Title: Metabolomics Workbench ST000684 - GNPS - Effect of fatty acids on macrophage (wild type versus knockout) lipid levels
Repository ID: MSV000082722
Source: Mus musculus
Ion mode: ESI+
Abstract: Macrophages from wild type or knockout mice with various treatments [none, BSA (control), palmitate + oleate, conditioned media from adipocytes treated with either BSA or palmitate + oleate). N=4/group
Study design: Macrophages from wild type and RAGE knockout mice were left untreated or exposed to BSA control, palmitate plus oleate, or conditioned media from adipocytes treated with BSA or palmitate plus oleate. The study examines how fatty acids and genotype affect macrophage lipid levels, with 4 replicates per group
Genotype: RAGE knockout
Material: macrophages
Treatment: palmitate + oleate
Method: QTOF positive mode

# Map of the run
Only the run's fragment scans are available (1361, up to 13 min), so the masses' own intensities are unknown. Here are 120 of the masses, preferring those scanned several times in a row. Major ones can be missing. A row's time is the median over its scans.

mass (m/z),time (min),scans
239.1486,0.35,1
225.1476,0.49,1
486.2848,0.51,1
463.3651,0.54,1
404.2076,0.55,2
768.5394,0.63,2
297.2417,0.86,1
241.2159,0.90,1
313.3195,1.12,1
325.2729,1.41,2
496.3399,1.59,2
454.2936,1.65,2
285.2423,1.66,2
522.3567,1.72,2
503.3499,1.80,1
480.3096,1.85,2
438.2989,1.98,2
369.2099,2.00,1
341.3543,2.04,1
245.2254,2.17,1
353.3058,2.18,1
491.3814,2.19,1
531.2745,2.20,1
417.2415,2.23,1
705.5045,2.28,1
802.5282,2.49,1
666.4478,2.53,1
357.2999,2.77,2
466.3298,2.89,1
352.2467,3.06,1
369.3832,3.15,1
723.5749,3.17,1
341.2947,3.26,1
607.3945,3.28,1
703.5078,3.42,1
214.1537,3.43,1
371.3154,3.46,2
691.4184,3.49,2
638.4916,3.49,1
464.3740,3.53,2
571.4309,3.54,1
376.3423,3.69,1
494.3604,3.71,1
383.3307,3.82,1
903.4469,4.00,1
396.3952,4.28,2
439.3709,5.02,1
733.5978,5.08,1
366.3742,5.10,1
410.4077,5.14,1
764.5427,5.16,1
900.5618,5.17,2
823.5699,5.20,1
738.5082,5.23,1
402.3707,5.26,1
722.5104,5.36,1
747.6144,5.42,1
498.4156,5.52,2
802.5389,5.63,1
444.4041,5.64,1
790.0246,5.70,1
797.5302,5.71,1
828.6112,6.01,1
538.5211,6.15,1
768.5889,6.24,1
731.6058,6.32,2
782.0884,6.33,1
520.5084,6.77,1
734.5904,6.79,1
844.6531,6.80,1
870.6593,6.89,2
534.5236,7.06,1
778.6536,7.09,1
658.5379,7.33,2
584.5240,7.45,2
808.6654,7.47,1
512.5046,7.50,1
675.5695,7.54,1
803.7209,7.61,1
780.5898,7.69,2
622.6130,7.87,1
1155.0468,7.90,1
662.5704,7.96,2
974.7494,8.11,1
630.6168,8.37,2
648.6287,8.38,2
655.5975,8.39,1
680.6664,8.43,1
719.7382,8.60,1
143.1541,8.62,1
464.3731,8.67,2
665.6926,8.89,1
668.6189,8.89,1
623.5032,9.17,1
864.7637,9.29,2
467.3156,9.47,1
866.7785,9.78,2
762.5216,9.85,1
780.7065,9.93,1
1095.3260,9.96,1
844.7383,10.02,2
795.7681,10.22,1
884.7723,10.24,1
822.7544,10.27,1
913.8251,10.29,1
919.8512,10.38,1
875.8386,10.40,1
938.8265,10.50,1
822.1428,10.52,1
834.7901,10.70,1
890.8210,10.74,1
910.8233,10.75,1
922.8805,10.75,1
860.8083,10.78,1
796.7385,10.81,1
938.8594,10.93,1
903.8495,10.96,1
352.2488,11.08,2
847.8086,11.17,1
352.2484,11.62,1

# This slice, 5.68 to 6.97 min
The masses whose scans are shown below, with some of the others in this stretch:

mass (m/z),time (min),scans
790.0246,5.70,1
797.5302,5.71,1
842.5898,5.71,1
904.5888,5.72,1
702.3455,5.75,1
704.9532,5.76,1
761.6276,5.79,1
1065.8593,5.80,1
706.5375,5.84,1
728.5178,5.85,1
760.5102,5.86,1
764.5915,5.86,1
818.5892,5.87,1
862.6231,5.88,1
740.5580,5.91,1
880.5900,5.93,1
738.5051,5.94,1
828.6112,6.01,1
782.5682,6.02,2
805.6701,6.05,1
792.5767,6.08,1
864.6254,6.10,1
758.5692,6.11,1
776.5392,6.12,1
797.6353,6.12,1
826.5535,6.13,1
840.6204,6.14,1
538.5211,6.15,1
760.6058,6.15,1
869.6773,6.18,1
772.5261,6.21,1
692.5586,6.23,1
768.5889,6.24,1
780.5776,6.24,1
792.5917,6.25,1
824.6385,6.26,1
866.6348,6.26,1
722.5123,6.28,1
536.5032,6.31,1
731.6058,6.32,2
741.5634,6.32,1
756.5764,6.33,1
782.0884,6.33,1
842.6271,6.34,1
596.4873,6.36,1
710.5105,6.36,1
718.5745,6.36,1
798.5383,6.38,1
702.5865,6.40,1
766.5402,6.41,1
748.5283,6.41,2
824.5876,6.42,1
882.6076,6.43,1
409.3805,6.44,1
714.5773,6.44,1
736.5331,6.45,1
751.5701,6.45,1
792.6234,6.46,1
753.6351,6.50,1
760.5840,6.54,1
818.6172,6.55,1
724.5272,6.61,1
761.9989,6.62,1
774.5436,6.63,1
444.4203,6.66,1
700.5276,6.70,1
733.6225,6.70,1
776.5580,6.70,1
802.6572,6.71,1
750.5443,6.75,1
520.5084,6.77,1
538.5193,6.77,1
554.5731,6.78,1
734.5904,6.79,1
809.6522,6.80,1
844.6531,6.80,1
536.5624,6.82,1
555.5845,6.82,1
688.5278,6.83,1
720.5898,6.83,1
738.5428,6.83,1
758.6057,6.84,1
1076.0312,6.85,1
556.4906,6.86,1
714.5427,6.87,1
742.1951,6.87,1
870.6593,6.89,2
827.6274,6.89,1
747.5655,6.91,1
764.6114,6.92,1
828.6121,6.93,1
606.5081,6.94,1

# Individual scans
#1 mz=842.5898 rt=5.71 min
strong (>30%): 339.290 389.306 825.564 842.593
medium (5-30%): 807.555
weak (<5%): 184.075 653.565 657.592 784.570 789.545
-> Best ion formula, uncertain: C46H85NO10P+.
Peak formulas, by exact mass:
842.593 = C46H85NO10P+ precursor
825.564 = C46H82O10P+
807.555 = C46H80O9P+
389.306 = C25H41O3+
339.290 = C21H39O3+

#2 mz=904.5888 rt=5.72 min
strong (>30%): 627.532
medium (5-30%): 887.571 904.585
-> C47H87NO13P+; most likely C47H83O13P as [M+NH4]+. No structure assigned. Confidence 1.00.
Peak formulas, by exact mass:
904.585 = C47H87NO13P+ precursor
627.532 = C41H71O4+

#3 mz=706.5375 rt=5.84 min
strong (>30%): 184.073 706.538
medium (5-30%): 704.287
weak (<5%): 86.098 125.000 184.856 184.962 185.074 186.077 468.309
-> PC 30:0, C38H76NO8P, [M+H]+; phosphatidylcholine by its class-specific fragments.
Peak formulas, by exact mass:
706.538 = C38H77NO8P+ precursor
468.309 = C22H47NO7P+
186.077 = C8H12NO4+
184.073 = C5H15NO4P+
125.000 = C2H6O4P+

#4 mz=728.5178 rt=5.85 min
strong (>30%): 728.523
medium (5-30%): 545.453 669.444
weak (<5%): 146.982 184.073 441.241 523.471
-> Appears at about the same time as scan 3, and the two masses fit one molecule, C38H76NO8P, as [M+H]+ there and [M+Na]+ here. So this ion is probably C38H76NNaO8P+.
Peak formulas, by exact mass:
728.523 = C38H76NNaO8P+ precursor
669.444 = C35H67NaO8P+
146.982 = C2H5NaO4P+

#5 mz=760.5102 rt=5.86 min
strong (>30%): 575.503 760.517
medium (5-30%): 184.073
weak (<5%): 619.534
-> Fragments are those of a phosphatidylserine. Mass fits PS 34:2, C40H74NO10P, as [M+H]+.
Peak formulas, by exact mass:
760.517 = C40H75NO10P+ precursor
575.503 = C37H67O4+

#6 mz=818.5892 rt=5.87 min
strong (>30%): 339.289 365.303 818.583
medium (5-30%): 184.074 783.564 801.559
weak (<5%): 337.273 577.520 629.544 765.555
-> C44H81O10P, [M+NH4]+: BMP 18:1_20:2 or an isomer (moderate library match). Double-bond positions are not determined.
Peak formulas, by exact mass:
818.583 = C44H85NO10P+ precursor
365.303 = C23H41O3+
339.289 = C21H39O3+
184.074 = C5H15NO4P+

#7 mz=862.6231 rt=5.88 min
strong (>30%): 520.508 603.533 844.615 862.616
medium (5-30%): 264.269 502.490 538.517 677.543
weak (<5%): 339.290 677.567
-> Level 4: C46H87NO13 | [M+H]+.
Peak formulas, by exact mass:
862.616 = C46H88NO13+ precursor
844.615 = C46H86NO12+
677.567 = C42H77O6+
603.533 = C39H71O4+
538.517 = C34H68NO3+
520.508 = C34H66NO2+
339.290 = C21H39O3+
264.269 = C18H34N+

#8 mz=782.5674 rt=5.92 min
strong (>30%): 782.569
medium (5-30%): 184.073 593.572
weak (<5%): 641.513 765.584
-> C44H81NO8P+; most likely C44H80NO8P as [M+H]+. No structure assigned. Confidence 0.79.
Peak formulas, by exact mass:
782.569 = C44H81NO8P+ precursor
184.073 = C5H15NO4P+

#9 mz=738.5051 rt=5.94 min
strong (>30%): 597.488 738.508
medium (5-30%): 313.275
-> The ion is C41H73NO8P+. Confidence 0.99.
Peak formulas, by exact mass:
738.508 = C41H73NO8P+ precursor
597.488 = C39H65O4+
313.275 = C19H37O3+

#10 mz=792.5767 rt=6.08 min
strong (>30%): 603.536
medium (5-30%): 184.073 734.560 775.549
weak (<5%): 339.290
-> Fragments are those of a phosphatidylglycerol (or its isomer BMP). Mass fits PG 36:2, C42H79O10P, as [M+NH4]+.
Peak formulas, by exact mass:
775.549 = C42H80O10P+
603.536 = C39H71O4+

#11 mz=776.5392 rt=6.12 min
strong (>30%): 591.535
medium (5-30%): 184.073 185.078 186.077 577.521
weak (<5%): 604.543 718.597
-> Fragments are those of a phosphatidylserine. Mass fits PS 35:1, C41H78NO10P, as [M+H]+.
Peak formulas, by exact mass:
591.535 = C38H71O4+
577.521 = C37H69O4+

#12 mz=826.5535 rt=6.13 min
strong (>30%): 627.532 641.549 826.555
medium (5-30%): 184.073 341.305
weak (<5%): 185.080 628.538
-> Best ion formula, uncertain: C45H81NO10P+. Confidence 0.83.
Peak formulas, by exact mass:
826.555 = C45H81NO10P+ precursor
641.549 = C42H73O4+
627.532 = C41H71O4+
341.305 = C21H41O3+
184.073 = C5H15NO4P+

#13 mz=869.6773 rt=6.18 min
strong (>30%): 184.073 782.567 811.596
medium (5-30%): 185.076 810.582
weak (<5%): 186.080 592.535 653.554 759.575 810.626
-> Best ion formula, uncertain: C49H94N2O8P+.
Peak formulas, by exact mass:
811.596 = C45H84N2O8P+
782.567 = C44H81NO8P+
184.073 = C5H15NO4P+

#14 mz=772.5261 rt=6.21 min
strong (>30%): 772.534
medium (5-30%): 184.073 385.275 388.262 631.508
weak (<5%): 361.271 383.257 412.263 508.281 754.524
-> Level 4: C45H75NO7P+.
Peak formulas, by exact mass:
772.534 = C45H75NO7P+ precursor
631.508 = C43H67O3+
508.281 = C27H43NO6P+
385.275 = C25H37O3+
184.073 = C5H15NO4P+

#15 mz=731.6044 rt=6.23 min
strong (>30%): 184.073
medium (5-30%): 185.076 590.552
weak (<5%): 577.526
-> sphingomyelin; SM 36:1;O2; C41H83N2O6P; [M+H]+. Only the total of carbons and double bonds is known.
Peak formulas, by exact mass:
590.552 = C38H72NO3+
184.073 = C5H15NO4P+

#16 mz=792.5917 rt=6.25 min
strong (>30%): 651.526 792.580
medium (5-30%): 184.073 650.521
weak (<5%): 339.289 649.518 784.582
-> C46H83NO7P+; most likely C46H82NO7P as [M+H]+. No structure assigned. Confidence 0.82.
Peak formulas, by exact mass:
184.073 = C5H15NO4P+

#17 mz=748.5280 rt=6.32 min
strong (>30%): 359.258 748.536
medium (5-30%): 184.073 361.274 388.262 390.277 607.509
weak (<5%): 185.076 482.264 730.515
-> Precursor loses C2H8NO4P to 607.509. Ranked ion formulas (unconfirmed): C43H75NO7P+ 0.89. If right, neutral C43H74NO7P, [M+H]+. If C43H75NO7P+: fragments: 730.515 C43H73NO6P+, 482.264 C25H41NO6P+, 361.274 C23H37O3+, 359.258 C23H35O3+, 184.073 C5H15NO4P+.

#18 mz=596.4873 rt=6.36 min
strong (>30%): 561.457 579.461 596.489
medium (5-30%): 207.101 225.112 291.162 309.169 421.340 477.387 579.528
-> Best ion formula, uncertain: C35H66NO6+. Confidence 0.66.
Peak formulas, by exact mass:
596.489 = C35H66NO6+ precursor
579.461 = C35H63O6+
309.169 = C17H25O5+
225.112 = C12H17O4+
207.101 = C12H15O3+

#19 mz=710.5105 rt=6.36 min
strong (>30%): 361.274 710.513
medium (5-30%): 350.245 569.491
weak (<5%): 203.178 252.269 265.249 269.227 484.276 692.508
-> Best ion formula, uncertain: C40H73NO7P+.
Peak formulas, by exact mass:
710.513 = C40H73NO7P+ precursor
569.491 = C38H65O3+
361.274 = C23H37O3+
350.245 = C17H37NO4P+
269.227 = C20H29+
252.269 = C17H34N+
203.178 = C15H23+

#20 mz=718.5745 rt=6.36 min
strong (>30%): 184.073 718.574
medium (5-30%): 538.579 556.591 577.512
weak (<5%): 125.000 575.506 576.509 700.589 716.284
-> Level 3: PC O-32:1 | C40H80NO7P | [M+H]+. Sum composition; the individual chains are not resolved.
Peak formulas, by exact mass:
718.574 = C40H81NO7P+ precursor
576.509 = C33H71NO4P+
575.506 = C37H67O4+
184.073 = C5H15NO4P+
125.000 = C2H6O4P+

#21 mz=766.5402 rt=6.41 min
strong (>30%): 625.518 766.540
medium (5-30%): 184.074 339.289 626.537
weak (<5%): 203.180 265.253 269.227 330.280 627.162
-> The ion is C43H77NO8P+.

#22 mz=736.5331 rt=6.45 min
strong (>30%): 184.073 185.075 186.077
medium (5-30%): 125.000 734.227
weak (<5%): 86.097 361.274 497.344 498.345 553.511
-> C42H75NO7P+; most likely C42H74NO7P as [M+H]+. No structure assigned. Confidence 0.82.
Peak formulas, by exact mass:
186.077 = C8H12NO4+
184.073 = C5H15NO4P+
125.000 = C2H6O4P+

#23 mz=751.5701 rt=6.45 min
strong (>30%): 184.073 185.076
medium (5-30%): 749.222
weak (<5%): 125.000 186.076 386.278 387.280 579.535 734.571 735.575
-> Ranked ion formulas (unconfirmed): C41H81N2NaO6P+ 0.08.

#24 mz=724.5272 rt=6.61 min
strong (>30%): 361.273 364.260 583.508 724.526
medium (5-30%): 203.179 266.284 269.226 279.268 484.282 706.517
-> A weak lead: PE O-36:5, C41H74NO7P, [M+H]+. Confidence 0.59.
Peak formulas, by exact mass:
724.526 = C41H75NO7P+ precursor
706.517 = C41H73NO6P+
583.508 = C39H67O3+
484.282 = C25H43NO6P+
364.260 = C18H39NO4P+
361.273 = C23H37O3+
279.268 = C19H35O+
269.226 = C20H29+
266.284 = C18H36N+
203.179 = C15H23+

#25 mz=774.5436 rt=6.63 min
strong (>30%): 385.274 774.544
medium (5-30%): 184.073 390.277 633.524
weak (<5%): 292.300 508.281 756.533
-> The ion is C45H77NO7P+. Confidence 1.00.
Peak formulas, by exact mass:
774.544 = C45H77NO7P+ precursor
756.533 = C45H75NO6P+
633.524 = C43H69O3+
508.281 = C27H43NO6P+
184.073 = C5H15NO4P+

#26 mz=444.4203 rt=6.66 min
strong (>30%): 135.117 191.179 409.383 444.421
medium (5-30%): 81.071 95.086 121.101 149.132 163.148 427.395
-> C30H54NO+; most likely C30H50O as [M+NH4]+. No structure assigned. Confidence 0.87.
Peak formulas, by exact mass:
444.421 = C30H54NO+ precursor
427.395 = C30H51O+
409.383 = C30H49+
191.179 = C14H23+
163.148 = C12H19+
149.132 = C11H17+
135.117 = C10H15+
121.101 = C9H13+
95.086 = C7H11+

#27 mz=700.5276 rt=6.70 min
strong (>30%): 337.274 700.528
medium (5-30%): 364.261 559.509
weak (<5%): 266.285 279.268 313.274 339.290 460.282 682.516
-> A weak lead: PE O-34:3, C39H74NO7P, [M+H]+. Confidence 0.58.
Peak formulas, by exact mass:
700.528 = C39H75NO7P+ precursor
682.516 = C39H73NO6P+
559.509 = C37H67O3+
460.282 = C23H43NO6P+
339.290 = C21H39O3+
337.274 = C21H37O3+
313.274 = C19H37O3+
279.268 = C19H35O+

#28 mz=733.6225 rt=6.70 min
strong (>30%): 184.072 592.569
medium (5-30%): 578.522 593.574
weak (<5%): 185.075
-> Likely the lipid SM 36:0;O2 (C41H85N2O6P, [M+H]+). Confidence 0.89.
Peak formulas, by exact mass:
592.569 = C38H74NO3+
184.072 = C5H15NO4P+

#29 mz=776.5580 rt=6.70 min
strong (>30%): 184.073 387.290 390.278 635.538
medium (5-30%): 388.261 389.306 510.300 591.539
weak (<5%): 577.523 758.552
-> The ion is C45H79NO7P+. Confidence 0.99. Class: Glycerophospholipids.
Peak formulas, by exact mass:
758.552 = C45H77NO6P+
510.300 = C27H45NO6P+
389.306 = C25H41O3+
387.290 = C25H39O3+
184.073 = C5H15NO4P+

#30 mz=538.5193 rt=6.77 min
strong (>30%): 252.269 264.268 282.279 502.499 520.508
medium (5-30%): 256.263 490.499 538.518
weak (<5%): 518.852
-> [M+H]+ of Cer 18:1;O2/16:0, C34H67NO3 (rule-based lipid annotation). Double-bond positions are not determined.
Peak formulas, by exact mass:
538.518 = C34H68NO3+ precursor
520.508 = C34H66NO2+
502.499 = C34H64NO+
490.499 = C33H64NO+
282.279 = C18H36NO+
264.268 = C18H34N+
256.263 = C16H34NO+
252.269 = C17H34N+

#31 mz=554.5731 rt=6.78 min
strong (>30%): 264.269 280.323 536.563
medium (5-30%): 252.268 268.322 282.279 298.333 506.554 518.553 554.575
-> Precursor loses H2O to 536.563, 2 H2O to 518.553.

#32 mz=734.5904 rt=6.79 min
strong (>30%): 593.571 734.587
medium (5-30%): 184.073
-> Precursor loses C2H8NO4P to 593.571. Ranked ion formulas (unconfirmed): C42H81NNaO7+ 0.13.

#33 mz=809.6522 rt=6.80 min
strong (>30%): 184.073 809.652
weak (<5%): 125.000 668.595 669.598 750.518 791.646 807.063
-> Likely the lipid SM 42:4;O2 (C47H89N2O6P, [M+H]+). This scan alone may not settle the call. Confidence 0.85.
Peak formulas, by exact mass:
809.652 = C47H90N2O6P+ precursor
791.646 = C47H88N2O5P+
184.073 = C5H15NO4P+

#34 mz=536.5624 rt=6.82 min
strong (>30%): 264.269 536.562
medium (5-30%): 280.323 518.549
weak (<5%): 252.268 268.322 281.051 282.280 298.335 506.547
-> Likely siloxane background ion. This scan alone may not settle the call. Confidence 0.90.

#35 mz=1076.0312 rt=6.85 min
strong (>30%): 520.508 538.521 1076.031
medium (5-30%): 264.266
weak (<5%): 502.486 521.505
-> Appears at about the same time as scan 30, and together they fit one molecule, C34H67NO3, as [M+H]+ there and [2M+H]+ here. That would make the ion C68H135N2O6+.

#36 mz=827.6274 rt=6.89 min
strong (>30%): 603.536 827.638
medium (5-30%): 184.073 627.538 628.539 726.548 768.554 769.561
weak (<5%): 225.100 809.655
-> Best ion formula, uncertain: C46H88N2O8P+. Another ion of the same compound would help confirm this. Confidence 0.50.
Peak formulas, by exact mass:
769.561 = C43H80NO8P+•
768.554 = C43H79NO8P+
184.073 = C5H15NO4P+

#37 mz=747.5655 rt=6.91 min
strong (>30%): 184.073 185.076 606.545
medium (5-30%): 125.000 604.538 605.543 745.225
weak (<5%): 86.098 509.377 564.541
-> Precursor loses C2H8NO4P to 606.545. Ranked ion formulas (unconfirmed): C40H80N2O8P+ 0.22.

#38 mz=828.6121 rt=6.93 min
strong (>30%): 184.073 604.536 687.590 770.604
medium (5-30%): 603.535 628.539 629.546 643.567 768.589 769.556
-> Precursor loses C2H4O2 to 768.589, C2H8NO4P to 687.590.

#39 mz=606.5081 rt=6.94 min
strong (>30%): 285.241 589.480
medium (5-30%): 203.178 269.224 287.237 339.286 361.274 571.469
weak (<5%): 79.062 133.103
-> The fragments point to diacylglycerol: DG 14:0_20:4, C37H64O5, [M+NH4]+. Chain lengths come from the fragments; sn-positions and double-bond positions are open.
Peak formulas, by exact mass:
589.480 = C37H65O5+
571.469 = C37H63O4+
361.274 = C23H37O3+
287.237 = C20H31O+
285.241 = C17H33O3+
203.178 = C15H23+

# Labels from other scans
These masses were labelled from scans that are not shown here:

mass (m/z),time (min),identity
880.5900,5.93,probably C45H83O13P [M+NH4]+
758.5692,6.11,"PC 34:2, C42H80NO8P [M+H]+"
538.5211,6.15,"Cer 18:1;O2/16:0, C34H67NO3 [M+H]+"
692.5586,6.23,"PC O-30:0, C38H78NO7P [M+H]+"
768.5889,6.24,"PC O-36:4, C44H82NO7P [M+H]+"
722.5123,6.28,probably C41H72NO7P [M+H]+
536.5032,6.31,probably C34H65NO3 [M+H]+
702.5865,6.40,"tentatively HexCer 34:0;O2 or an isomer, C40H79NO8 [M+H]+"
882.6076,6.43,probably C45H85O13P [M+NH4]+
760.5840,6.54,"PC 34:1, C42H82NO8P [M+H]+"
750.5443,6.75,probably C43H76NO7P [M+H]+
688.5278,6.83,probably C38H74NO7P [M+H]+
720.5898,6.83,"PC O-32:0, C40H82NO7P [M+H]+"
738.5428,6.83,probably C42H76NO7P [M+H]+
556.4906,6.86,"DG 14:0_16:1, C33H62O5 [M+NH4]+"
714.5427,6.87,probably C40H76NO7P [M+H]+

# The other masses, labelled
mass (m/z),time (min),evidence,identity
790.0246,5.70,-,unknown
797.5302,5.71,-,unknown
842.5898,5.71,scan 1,tentatively C46H85NO10P+
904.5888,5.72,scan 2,probably C47H83O13P [M+NH4]+
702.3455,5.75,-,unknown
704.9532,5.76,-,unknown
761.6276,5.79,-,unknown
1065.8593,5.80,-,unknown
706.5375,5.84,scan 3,"PC 30:0, C38H76NO8P [M+H]+"
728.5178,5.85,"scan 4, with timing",probably [M+Na]+ of the molecule that gives 706.5375 (PC 30:0)
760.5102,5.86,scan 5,"PS 34:2, C40H74NO10P [M+H]+"
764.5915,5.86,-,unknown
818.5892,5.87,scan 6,"tentatively BMP 18:1_20:2 or an isomer, C44H81O10P [M+NH4]+"
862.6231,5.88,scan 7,probably C46H87NO13 [M+H]+
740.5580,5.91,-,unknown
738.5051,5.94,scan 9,C41H73NO8P+
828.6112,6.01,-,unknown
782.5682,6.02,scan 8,probably C44H80NO8P [M+H]+
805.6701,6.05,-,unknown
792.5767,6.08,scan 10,"PG 36:2 or its isomer BMP, C42H79O10P [M+NH4]+"
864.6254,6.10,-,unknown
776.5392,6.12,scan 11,"PS 35:1, C41H78NO10P [M+H]+"
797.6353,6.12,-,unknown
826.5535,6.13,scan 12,tentatively C45H81NO10P+
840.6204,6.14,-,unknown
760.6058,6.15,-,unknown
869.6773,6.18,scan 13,tentatively C49H94N2O8P+
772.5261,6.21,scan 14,C45H75NO7P+
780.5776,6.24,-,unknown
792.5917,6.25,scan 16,probably C46H82NO7P [M+H]+
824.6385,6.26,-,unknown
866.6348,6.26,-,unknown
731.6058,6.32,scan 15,"SM 36:1;O2, C41H83N2O6P [M+H]+"
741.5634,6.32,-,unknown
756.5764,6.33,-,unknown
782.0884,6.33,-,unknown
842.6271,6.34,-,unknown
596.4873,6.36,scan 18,tentatively C35H66NO6+
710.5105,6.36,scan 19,tentatively C40H73NO7P+
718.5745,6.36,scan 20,"PC O-32:1, C40H80NO7P [M+H]+"
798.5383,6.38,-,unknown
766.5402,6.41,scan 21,probably C43H77NO8P+
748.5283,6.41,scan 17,unknown
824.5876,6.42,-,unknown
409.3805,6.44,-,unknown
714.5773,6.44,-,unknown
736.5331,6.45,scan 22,probably C42H74NO7P [M+H]+
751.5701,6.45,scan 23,unknown
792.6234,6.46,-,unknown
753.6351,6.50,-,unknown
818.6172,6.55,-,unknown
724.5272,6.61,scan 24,"tentatively PE O-36:5, C41H74NO7P [M+H]+"
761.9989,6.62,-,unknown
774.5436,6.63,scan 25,C45H77NO7P+
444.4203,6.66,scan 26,probably C30H50O [M+NH4]+
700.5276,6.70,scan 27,"tentatively PE O-34:3, C39H74NO7P [M+H]+"
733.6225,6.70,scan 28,"likely SM 36:0;O2, C41H85N2O6P [M+H]+"
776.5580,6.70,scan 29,C45H79NO7P+
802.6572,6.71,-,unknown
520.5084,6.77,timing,probably [M+H-H2O]+ of the molecule that gives 538.5193 (Cer 18:1;O2/16:0)
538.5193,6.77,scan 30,"Cer 18:1;O2/16:0, C34H67NO3 [M+H]+"
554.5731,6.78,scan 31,unknown
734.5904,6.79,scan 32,unknown
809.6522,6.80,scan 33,"likely SM 42:4;O2, C47H89N2O6P [M+H]+"
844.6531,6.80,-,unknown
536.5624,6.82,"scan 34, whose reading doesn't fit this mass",unknown
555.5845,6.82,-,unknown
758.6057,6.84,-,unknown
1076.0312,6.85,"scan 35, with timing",probably [2M+H]+ of the molecule that gives 538.5193 (Cer 18:1;O2/16:0)
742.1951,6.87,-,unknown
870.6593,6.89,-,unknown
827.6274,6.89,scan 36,tentatively C46H88N2O8P+
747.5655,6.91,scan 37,unknown
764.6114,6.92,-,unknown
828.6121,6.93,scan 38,unknown
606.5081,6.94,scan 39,"DG 14:0_20:4, C37H64O5 [M+NH4]+"

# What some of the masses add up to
- At 5.84 min, 2 masses probably come from one molecule, PC 30:0 (C38H76NO8P): 706.5375 [M+H]+ and 728.5178 [M+Na]+.
- At 6.77 min, 3 masses probably come from one molecule, Cer 18:1;O2/16:0 (C34H67NO3): 538.5193 [M+H]+, 520.5084 [M+H-H2O]+ and 1076.0312 [2M+H]+.